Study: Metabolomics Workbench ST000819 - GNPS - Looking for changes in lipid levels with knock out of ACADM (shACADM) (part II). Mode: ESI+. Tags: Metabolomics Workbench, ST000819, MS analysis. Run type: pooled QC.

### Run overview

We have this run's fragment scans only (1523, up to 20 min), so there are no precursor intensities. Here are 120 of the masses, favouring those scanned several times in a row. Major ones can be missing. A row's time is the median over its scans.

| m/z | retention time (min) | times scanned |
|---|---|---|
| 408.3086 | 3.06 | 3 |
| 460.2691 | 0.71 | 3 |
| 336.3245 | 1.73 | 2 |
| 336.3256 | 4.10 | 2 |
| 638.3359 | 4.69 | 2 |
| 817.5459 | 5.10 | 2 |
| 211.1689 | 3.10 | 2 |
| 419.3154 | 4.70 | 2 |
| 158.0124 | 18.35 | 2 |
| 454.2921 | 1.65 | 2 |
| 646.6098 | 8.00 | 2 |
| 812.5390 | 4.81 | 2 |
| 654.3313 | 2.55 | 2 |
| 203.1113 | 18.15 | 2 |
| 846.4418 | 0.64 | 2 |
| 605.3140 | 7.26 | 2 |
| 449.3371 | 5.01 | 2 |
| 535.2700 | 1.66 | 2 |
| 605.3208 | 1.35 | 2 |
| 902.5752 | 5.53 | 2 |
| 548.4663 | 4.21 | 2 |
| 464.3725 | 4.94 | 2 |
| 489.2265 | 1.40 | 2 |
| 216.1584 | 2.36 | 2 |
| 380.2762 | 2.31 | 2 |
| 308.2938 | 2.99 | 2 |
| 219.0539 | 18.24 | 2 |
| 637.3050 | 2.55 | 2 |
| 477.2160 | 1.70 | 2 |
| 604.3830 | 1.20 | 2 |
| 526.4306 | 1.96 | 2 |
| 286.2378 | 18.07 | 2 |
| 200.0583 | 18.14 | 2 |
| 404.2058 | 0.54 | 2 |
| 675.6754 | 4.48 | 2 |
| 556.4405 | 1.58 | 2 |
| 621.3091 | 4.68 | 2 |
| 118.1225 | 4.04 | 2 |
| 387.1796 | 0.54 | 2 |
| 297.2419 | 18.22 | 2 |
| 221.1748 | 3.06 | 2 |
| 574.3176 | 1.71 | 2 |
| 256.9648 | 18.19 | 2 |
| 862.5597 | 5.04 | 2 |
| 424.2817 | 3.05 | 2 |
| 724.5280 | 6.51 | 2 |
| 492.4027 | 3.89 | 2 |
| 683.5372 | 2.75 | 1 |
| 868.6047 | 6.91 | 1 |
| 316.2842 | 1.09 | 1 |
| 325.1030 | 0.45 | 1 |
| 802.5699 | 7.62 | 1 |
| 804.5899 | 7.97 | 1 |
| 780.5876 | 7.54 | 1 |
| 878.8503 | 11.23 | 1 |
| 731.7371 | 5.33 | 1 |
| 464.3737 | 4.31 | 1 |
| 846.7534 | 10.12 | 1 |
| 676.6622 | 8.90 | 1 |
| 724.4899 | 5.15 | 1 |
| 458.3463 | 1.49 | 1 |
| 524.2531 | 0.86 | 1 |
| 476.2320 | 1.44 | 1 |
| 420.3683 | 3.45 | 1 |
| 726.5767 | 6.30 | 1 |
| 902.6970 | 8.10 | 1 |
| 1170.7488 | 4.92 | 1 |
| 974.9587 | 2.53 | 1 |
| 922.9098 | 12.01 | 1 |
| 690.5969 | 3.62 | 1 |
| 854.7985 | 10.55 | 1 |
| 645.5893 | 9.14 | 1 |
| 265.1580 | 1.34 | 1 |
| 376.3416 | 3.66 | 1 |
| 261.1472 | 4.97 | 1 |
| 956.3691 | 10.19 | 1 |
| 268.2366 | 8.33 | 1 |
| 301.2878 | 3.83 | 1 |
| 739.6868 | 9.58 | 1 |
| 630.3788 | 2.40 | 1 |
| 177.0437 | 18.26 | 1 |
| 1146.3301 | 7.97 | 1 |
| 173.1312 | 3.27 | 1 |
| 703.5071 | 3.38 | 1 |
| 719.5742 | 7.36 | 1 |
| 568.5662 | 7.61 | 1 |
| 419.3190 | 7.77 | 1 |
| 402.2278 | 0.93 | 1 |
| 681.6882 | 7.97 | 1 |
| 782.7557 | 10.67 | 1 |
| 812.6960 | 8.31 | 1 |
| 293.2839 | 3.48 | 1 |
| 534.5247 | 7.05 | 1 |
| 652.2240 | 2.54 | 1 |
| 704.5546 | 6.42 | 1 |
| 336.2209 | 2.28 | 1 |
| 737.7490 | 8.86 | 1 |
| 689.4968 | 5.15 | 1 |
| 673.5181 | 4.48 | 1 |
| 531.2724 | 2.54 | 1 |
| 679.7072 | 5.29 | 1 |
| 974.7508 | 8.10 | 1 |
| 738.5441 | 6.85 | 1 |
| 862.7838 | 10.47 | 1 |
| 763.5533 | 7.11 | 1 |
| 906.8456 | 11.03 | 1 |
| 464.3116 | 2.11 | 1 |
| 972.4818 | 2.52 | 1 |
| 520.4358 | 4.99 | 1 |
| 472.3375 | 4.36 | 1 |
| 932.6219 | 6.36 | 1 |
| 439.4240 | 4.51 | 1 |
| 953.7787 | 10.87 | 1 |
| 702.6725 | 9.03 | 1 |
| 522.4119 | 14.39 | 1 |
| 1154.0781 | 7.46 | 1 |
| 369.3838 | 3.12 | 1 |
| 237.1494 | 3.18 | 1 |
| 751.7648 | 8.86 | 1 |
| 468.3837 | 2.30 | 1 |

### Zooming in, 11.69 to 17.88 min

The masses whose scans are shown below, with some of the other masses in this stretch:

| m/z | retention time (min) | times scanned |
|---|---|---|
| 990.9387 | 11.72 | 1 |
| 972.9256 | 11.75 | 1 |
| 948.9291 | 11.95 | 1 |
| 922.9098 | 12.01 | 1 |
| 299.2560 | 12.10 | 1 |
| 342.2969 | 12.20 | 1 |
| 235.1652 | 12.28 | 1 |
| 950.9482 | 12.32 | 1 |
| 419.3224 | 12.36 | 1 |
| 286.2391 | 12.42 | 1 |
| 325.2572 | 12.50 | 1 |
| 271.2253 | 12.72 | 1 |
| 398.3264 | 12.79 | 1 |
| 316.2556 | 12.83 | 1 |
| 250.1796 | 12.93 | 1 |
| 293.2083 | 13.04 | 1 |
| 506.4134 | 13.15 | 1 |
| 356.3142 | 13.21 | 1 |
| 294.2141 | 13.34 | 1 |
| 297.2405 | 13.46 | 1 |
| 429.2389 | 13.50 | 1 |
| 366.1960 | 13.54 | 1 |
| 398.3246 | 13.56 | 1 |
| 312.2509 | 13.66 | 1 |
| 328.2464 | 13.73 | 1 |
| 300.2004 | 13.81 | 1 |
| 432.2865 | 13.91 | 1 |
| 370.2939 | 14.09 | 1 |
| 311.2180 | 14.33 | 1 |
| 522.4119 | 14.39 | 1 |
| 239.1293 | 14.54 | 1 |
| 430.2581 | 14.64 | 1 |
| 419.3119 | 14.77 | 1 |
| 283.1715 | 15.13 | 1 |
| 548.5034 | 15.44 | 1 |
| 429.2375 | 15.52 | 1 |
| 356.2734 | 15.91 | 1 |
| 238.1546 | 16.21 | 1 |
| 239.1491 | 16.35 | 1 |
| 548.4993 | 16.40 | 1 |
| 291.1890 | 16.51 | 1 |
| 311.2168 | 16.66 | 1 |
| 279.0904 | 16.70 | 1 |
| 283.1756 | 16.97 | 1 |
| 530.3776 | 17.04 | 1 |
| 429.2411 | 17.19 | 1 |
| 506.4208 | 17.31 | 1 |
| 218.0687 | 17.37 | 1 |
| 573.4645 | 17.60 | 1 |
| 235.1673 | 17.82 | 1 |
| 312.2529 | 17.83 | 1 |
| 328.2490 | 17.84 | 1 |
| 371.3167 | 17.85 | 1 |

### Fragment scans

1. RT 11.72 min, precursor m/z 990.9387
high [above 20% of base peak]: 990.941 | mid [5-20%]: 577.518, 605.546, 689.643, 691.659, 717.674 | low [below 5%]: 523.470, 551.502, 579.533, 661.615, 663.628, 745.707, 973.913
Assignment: triacylglycerol; TG 60:1; C63H120O6; [M+NH4]+.
Peaks:
  m/z 551.502 C35H67O4+
  m/z 577.518 C37H69O4+
  m/z 579.533 C37H71O4+
  m/z 663.628 C43H83O4+
  m/z 689.643 C45H85O4+
  m/z 691.659 C45H87O4+
  m/z 717.674 C47H89O4+
  m/z 745.707 C49H93O4+
  m/z 973.913 C63H121O6+ loss of NH3
  m/z 990.941 C63H124NO6+ (precursor)

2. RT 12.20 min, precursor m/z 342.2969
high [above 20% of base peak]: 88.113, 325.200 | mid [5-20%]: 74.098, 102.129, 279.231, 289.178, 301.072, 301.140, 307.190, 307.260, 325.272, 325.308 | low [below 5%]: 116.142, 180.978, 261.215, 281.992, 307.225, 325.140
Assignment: Losses from the precursor: NH3 to 325.272. By mass alone: 88.113 C5H14N+.

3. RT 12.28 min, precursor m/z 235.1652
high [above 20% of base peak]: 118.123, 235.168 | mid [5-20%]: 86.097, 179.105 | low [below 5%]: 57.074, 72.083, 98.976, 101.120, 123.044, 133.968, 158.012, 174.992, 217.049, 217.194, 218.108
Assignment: By mass alone: 118.123 C6H16NO+, 86.097 C5H12N+.

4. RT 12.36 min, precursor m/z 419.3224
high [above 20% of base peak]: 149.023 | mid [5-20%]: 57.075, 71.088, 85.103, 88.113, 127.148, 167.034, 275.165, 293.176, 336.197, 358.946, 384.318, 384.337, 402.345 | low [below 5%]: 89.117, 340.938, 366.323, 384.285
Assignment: By mass alone: 127.148 C9H19+, 88.113 C5H14N+.

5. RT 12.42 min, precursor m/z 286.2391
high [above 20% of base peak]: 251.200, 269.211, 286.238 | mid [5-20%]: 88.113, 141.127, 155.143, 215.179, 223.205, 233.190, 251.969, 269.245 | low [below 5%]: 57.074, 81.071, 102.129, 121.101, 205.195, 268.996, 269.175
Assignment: Best ion formula, uncertain: C16H32NO3+.
Peaks:
  m/z 102.129 C6H16N+
  m/z 141.127 C9H17O+
  m/z 155.143 C10H19O+
  m/z 205.195 C15H25+
  m/z 215.179 C16H23+
  m/z 223.205 C15H27O+ loss of CH5NO2
  m/z 233.190 C16H25O+ loss of 2 H2O + NH3
  m/z 251.200 C16H27O2+ loss of H2O + NH3
  m/z 269.211 C16H29O3+ loss of NH3
  m/z 286.238 C16H32NO3+ (precursor)

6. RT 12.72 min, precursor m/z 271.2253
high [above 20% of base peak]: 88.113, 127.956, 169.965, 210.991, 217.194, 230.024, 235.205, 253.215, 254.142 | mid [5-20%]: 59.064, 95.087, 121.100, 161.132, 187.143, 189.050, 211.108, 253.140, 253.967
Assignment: Losses from the precursor: H2O to 253.215, 2 H2O to 235.205, 3 H2O to 217.194.

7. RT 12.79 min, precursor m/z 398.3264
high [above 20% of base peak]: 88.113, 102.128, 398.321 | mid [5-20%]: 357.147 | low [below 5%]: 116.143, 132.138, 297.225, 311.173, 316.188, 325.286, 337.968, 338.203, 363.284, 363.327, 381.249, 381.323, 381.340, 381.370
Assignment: By mass alone: 116.143 C7H18N+, 102.128 C6H16N+.

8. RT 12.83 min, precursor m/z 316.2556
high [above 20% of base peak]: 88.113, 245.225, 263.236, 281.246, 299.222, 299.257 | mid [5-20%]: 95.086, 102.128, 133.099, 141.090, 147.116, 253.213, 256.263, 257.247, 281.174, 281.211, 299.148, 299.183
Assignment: By mass alone: 102.128 C6H16N+, 95.086 C7H11+, 88.113 C5H14N+.

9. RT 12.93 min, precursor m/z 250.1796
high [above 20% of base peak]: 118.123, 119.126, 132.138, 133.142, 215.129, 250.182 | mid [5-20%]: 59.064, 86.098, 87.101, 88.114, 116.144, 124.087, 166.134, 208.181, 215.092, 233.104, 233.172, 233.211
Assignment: By mass alone: 132.138 C7H18NO+, 118.123 C6H16NO+, 116.144 C7H18N+.

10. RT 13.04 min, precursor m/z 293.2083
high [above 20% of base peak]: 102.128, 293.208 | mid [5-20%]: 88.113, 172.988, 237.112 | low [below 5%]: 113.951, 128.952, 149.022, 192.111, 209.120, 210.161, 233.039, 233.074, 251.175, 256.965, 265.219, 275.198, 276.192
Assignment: By mass alone: 102.128 C6H16N+, 88.113 C5H14N+.

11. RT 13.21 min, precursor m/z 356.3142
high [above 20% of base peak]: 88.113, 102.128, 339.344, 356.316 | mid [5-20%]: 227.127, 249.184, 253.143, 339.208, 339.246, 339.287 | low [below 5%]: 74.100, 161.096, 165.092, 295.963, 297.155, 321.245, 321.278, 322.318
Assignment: By mass alone: 102.128 C6H16N+, 88.113 C5H14N+.

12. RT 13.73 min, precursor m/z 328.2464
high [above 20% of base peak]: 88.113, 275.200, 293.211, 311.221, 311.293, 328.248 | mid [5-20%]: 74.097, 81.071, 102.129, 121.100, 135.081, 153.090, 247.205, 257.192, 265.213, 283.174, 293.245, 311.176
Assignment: Best ion formula, uncertain: C18H34NO4+.
Peaks:
  m/z 81.071 C6H9+
  m/z 121.100 C9H13+
  m/z 135.081 C9H11O+
  m/z 153.090 C9H13O2+
  m/z 247.205 C17H27O+
  m/z 275.200 C18H27O2+ loss of 2 H2O + NH3
  m/z 293.211 C18H29O3+ loss of H2O + NH3
  m/z 311.221 C18H31O4+ loss of NH3
  m/z 328.248 C18H34NO4+ (precursor)

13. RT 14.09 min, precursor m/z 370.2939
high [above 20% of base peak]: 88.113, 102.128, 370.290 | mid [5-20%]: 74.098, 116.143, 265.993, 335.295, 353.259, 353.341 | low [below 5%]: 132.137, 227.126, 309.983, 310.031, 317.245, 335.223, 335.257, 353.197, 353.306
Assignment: By mass alone: 132.137 C7H18NO+, 116.143 C7H18N+, 102.128 C6H16N+.

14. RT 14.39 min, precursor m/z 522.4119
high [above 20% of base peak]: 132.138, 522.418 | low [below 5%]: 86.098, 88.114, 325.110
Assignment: By mass alone: 132.138 C7H18NO+. Ranked ion formulas (unconfirmed): C31H56NO5+, score 0.09.

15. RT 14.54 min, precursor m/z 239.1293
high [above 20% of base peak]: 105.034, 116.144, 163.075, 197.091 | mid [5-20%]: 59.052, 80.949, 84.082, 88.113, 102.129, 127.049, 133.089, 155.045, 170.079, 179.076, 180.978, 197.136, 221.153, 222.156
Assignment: By mass alone: 102.129 C6H16N+.

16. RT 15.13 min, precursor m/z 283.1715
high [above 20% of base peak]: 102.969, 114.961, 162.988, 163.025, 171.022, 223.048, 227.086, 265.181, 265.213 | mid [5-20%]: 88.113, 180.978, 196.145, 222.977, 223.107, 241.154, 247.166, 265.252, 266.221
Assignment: Not annotated.

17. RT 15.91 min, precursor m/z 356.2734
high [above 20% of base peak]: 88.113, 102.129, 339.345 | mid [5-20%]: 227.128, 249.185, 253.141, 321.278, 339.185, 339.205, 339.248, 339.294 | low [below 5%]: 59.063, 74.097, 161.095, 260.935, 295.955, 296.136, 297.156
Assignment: By mass alone: 102.129 C6H16N+, 88.113 C5H14N+.

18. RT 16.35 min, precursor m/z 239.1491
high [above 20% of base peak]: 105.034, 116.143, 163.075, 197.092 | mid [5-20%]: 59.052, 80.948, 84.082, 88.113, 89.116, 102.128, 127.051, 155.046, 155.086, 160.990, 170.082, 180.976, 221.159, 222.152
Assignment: By mass alone: 116.143 C7H18N+, 102.128 C6H16N+, 88.113 C5H14N+.

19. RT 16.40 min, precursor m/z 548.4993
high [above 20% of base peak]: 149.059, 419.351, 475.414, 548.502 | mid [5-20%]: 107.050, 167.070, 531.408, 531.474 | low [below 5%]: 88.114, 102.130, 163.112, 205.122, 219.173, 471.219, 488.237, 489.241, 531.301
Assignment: Likely Irganox 1076, CCCCCCCCCCCCCCCCCCOC(=O)CCc1cc(C(C)(C)C)c(O)c(C(C)(C)C)c1 or a close isomer (C35H62O3, [M+NH4]+). Class: Fatty Acyls.
Possible structures for C35H62O3 [M+NH4]+ (probability):
  Irganox 1076, CCCCCCCCCCCCCCCCCCOC(=O)CCc1cc(C(C)(C)C)c(O)c(C(C)(C)C)c1 0.39
  octadecyl 3-(2,3-ditert-butyl-4-hydroxyphenyl)propanoate, CCCCCCCCCCCCCCCCCCOC(=O)CCc1ccc(O)c(C(C)(C)C)c1C(C)(C)C 0.03
  other 0.58
Peaks:
  m/z 107.050 C7H7O+
  m/z 149.059 C9H9O2+
  m/z 163.112 C11H15O+
  m/z 167.070 C9H11O3+
  m/z 419.351 C27H47O3+
  m/z 475.414 C31H55O3+ loss of C4H11N
  m/z 531.474 C35H63O3+ loss of NH3
  m/z 548.502 C35H66NO3+ (precursor)

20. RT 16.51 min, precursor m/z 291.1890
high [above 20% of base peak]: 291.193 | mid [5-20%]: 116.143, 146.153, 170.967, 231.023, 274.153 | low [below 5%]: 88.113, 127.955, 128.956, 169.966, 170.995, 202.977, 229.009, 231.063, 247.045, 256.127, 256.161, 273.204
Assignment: By mass alone: 146.153 C8H20NO+, 116.143 C7H18N+, 88.113 C5H14N+.

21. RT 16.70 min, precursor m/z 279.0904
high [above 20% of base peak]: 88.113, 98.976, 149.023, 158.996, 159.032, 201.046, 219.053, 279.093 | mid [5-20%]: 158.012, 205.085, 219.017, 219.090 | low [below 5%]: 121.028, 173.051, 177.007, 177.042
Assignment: Likely metal adduct ion.

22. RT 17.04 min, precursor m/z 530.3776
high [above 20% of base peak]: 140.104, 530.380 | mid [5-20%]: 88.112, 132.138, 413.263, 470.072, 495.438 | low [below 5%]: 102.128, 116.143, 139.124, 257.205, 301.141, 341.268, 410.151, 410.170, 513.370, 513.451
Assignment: By mass alone: 132.138 C7H18NO+, 116.143 C7H18N+, 102.128 C6H16N+, 88.112 C5H14N+.

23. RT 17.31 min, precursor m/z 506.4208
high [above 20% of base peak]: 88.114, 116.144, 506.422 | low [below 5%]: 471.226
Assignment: By mass alone: 116.144 C7H18N+. Ranked ion formulas (unconfirmed): C31H56NO4+, score 0.58. If right, neutral C31H55NO4, [M+H]+.

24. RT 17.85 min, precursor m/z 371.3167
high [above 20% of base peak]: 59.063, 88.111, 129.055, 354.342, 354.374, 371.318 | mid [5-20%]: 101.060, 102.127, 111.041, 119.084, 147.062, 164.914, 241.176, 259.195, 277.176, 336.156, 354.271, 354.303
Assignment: Best ion formula, uncertain: C22H43O4+. This spectrum alone may not be enough to confirm it.

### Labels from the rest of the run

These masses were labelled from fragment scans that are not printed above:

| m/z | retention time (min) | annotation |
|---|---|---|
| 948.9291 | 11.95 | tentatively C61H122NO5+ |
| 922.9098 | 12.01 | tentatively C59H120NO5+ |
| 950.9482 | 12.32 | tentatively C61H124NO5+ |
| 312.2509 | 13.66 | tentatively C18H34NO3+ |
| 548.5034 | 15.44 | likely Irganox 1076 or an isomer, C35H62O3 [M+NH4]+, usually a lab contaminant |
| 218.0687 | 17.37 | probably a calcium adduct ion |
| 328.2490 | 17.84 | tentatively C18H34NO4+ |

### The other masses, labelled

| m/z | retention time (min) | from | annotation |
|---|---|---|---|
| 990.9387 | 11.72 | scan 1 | TG 60:1, C63H120O6 [M+NH4]+ |
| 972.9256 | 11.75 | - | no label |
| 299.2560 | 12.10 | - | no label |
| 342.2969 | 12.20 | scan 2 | no label |
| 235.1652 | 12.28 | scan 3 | no label |
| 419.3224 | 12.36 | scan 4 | no label |
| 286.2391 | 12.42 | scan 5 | tentatively C16H32NO3+ |
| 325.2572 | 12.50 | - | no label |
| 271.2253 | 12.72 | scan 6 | no label |
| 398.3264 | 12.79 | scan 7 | no label |
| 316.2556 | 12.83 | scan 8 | no label |
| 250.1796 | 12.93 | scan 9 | no label |
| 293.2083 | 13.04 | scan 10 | no label |
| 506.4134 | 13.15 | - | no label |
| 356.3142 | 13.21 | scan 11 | no label |
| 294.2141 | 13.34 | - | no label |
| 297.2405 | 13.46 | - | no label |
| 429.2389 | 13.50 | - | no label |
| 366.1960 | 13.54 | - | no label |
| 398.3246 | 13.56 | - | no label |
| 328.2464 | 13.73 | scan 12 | tentatively C18H34NO4+ |
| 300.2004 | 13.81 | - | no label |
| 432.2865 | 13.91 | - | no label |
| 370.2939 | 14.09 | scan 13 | no label |
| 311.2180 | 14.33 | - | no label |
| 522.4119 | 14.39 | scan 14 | no label |
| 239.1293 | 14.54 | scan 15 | no label |
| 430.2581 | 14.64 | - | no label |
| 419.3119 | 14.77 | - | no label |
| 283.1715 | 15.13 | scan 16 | no label |
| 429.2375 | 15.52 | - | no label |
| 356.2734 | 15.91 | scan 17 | no label |
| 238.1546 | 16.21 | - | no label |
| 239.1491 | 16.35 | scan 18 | no label |
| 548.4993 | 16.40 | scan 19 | likely Irganox 1076 or an isomer, C35H62O3 [M+NH4]+, usually a lab contaminant |
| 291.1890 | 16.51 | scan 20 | no label |
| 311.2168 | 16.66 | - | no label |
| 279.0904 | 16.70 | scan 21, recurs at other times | probably a metal adduct ion (perhaps background, or a peak's tail) |
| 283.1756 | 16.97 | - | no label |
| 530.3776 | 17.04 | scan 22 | no label |
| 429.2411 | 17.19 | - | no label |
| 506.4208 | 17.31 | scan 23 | no label |
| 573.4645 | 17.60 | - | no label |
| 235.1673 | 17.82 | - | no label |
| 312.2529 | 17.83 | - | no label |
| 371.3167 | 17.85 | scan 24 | tentatively C22H43O4+ |